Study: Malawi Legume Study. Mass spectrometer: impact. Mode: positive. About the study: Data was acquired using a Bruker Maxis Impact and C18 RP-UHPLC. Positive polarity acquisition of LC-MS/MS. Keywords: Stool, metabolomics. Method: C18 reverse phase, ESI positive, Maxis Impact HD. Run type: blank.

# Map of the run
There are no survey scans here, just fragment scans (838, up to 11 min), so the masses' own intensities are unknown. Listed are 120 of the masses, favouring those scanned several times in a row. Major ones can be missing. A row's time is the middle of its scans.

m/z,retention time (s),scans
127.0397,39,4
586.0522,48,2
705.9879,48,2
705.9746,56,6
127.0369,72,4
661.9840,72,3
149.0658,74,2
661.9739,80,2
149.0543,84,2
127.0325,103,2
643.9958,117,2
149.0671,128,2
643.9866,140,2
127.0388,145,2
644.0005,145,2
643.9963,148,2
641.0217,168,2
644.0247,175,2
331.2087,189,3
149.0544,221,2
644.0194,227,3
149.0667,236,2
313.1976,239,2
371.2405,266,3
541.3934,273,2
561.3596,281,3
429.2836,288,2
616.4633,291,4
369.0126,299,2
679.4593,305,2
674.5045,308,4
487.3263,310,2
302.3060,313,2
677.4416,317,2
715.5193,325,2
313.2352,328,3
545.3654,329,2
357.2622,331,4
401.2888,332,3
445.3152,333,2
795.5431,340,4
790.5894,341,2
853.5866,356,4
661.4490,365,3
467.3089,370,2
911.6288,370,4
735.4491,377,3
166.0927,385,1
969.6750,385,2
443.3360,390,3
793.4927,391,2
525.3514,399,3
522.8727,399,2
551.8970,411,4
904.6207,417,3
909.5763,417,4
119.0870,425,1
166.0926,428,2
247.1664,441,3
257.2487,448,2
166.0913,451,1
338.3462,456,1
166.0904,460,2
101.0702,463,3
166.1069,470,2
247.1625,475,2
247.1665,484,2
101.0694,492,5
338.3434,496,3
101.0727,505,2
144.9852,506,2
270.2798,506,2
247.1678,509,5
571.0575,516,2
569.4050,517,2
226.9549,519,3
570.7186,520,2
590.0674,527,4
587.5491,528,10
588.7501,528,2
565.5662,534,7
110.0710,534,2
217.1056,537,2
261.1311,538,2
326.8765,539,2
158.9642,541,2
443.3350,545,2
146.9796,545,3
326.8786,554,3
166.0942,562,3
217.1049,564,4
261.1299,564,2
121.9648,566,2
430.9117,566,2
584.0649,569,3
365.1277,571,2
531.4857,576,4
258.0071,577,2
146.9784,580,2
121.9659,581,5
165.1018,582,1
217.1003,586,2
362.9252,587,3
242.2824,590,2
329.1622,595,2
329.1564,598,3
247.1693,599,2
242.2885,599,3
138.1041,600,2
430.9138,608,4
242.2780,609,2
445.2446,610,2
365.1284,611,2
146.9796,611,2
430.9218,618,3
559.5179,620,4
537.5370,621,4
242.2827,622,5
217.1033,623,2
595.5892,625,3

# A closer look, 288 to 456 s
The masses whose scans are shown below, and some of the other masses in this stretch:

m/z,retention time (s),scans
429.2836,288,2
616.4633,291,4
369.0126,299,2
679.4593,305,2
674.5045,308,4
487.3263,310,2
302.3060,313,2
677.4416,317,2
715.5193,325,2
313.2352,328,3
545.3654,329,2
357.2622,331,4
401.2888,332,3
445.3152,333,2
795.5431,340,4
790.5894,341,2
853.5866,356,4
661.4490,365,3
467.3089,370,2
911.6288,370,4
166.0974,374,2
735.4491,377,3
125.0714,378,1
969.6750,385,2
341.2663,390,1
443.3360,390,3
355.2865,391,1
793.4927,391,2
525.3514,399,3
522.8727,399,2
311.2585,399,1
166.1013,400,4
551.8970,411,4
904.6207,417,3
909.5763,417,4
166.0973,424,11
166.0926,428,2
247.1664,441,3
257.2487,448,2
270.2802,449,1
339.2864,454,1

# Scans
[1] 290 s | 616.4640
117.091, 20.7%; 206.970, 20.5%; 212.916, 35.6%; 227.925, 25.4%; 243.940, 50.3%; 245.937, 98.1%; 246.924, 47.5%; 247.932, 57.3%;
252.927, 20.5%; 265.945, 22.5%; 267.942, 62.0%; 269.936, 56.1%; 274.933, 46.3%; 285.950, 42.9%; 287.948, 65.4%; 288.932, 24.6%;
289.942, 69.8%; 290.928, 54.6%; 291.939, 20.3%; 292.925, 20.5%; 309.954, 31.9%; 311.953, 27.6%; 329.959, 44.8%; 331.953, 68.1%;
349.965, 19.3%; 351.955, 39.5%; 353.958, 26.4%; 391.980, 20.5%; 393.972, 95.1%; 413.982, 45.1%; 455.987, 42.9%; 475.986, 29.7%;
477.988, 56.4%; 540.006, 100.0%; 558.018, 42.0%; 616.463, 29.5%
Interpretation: Ion formula C30H66NO11+; adduct and structure open. This scan alone may not settle the call. Some main peaks are unassigned, so the spectrum may be mixed.

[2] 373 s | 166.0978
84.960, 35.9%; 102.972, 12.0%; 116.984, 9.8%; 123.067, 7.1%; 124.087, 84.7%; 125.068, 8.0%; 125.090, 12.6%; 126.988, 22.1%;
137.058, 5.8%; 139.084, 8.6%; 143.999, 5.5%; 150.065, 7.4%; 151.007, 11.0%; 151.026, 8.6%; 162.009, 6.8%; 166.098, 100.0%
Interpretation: Best ion formula, uncertain: C8H12N3O+. This scan alone may not settle the call.

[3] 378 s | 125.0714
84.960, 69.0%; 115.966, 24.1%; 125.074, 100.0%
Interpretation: Best ion formula, uncertain: C6H9N2O+. May be an in-source fragment.

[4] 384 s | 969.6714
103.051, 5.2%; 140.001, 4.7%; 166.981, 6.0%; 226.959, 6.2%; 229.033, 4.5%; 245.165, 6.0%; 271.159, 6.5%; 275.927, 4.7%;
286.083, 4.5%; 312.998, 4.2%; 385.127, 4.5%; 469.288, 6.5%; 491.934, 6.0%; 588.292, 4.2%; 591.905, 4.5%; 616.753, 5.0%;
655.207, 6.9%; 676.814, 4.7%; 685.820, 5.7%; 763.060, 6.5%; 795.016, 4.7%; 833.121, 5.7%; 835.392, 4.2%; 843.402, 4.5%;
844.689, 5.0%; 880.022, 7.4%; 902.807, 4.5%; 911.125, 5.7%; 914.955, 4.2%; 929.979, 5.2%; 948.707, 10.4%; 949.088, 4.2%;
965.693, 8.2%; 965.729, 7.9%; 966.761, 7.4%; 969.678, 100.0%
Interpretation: Ion formula C48H98NaO17+; adduct and structure open. This ion alone may not settle the call.

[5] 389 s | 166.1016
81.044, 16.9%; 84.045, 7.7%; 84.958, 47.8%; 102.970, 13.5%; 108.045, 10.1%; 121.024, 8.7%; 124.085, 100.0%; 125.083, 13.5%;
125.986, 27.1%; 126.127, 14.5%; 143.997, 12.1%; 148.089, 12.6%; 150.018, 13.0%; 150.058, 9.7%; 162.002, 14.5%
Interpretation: No formula scored well. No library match.

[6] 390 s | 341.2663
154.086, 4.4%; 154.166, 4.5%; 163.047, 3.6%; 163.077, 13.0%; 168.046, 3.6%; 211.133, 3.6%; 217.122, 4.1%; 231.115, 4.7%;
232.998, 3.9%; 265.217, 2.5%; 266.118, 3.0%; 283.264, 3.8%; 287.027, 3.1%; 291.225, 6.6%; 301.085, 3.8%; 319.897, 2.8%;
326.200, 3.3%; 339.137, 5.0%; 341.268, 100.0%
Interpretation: Best ion formula, uncertain: C20H37O4+. This scan alone may not settle the call.

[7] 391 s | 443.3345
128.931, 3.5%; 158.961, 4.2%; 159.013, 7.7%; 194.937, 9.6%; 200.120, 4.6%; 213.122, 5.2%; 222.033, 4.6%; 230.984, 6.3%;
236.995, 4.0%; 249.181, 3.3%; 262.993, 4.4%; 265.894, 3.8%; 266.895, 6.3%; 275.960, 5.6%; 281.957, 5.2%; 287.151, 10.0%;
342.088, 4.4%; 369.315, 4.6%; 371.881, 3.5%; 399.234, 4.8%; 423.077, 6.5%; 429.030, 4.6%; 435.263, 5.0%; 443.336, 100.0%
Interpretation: Best ion formula, uncertain: C23H48NaO6+. This ion alone may not settle the call.

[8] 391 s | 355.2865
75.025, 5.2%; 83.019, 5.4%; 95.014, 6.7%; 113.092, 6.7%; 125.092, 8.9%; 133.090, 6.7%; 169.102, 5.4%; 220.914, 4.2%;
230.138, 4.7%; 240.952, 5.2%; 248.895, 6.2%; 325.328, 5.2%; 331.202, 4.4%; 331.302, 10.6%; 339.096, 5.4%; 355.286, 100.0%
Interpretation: Best ion formula, uncertain: C21H39O4+. This scan alone may not settle the call.

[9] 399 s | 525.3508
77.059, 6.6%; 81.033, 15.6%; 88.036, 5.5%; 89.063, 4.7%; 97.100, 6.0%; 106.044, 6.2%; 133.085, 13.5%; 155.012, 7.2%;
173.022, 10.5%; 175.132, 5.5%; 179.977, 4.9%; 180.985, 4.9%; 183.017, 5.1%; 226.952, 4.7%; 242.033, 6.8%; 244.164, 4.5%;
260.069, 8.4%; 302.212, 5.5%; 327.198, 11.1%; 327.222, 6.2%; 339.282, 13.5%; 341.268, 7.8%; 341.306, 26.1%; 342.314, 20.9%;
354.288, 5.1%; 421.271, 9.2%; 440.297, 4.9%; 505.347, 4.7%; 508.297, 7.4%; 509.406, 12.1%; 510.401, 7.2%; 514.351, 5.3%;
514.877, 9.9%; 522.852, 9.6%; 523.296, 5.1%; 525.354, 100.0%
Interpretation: Neutral losses: HF to 505.347. Small ions: 97.100 C7H13+, 77.059 C3H9O2+. No formula scored well. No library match.

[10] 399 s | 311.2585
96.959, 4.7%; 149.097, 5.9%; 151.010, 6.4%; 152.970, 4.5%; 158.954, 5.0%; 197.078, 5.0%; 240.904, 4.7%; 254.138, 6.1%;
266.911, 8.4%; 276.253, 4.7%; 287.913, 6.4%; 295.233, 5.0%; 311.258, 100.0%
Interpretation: Best ion formula, uncertain: C19H35O3+.

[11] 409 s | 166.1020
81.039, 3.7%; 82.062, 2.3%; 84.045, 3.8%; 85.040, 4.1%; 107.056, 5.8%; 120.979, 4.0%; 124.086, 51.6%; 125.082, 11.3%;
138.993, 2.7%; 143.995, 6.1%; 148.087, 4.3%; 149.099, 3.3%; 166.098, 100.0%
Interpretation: No formula scored well. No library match.

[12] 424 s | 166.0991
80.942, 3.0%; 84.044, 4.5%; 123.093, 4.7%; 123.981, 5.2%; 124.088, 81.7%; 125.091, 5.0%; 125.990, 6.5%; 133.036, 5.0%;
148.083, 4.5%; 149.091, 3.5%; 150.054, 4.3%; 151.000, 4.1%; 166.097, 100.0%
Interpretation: Neutral losses: C2H2O to 124.088. Small ions: 123.093 C7H11N2+, 84.044 C4H6NO+. No formula scored well. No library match.

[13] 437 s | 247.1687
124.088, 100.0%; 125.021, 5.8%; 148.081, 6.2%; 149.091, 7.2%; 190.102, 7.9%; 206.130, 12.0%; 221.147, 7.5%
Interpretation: Best ion formula, uncertain: C12H19N6+. This scan alone may not settle the call.
Assigned peaks: 124.088 = C6H10N3+

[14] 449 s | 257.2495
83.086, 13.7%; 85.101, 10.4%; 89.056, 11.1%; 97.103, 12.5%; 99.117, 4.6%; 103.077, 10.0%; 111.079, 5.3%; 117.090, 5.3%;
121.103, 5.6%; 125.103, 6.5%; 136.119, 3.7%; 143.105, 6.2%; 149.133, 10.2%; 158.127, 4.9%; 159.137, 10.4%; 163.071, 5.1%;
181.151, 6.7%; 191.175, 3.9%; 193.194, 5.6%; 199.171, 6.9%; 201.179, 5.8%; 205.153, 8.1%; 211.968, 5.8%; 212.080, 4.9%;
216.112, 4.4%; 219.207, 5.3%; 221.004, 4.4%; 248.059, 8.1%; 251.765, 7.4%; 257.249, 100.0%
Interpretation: Best ion formula, uncertain: C16H33O2+.

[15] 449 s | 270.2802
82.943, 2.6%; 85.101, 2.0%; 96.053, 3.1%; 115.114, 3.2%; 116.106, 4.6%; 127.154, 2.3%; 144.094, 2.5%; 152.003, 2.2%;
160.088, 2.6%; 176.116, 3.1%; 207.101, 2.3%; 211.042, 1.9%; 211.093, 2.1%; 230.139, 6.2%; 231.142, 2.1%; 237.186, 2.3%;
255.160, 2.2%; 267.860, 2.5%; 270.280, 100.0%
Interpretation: Best ion formula, uncertain: C17H36NO+. This scan alone may not settle the call.

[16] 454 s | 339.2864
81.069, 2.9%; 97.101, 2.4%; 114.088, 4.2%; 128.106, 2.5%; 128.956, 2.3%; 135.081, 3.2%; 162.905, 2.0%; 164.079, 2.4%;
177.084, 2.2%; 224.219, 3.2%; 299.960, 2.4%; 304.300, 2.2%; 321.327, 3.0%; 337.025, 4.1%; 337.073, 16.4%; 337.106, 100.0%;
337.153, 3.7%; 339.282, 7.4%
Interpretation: Best ion formula, uncertain: C19H40NaO3+. This ion alone may not settle the call. Some main peaks are unassigned, so the spectrum may be mixed.

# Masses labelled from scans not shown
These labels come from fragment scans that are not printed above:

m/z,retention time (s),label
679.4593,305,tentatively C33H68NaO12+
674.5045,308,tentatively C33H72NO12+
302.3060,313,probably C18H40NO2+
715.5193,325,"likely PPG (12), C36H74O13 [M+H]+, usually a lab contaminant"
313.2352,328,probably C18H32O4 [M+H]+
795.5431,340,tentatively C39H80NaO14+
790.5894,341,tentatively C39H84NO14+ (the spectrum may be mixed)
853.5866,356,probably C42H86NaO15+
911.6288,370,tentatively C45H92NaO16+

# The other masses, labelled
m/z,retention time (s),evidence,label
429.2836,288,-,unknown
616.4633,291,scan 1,probably C30H66NO11+ (the spectrum may be mixed)
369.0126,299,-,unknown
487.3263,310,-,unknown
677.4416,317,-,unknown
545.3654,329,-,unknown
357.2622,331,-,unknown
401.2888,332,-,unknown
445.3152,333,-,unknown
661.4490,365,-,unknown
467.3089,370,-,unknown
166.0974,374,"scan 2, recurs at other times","tentatively C8H12N3O+ (perhaps background, or a peak's tail)"
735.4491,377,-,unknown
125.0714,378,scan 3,tentatively C6H9N2O+
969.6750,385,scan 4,probably C48H98NaO17+
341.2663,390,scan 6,tentatively C20H37O4+
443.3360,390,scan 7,tentatively C23H48NaO6+
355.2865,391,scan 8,tentatively C21H39O4+
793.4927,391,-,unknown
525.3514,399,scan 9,unknown
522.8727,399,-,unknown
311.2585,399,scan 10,tentatively C19H35O3+
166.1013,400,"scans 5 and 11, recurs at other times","unknown (perhaps background, or a peak's tail)"
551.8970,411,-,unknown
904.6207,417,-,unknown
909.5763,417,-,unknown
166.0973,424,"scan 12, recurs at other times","unknown (perhaps background, or a peak's tail)"
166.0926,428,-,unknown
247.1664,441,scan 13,tentatively C12H19N6+
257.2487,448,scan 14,tentatively C16H33O2+
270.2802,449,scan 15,tentatively C17H36NO+
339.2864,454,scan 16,tentatively C19H40NaO3+ (the spectrum may be mixed)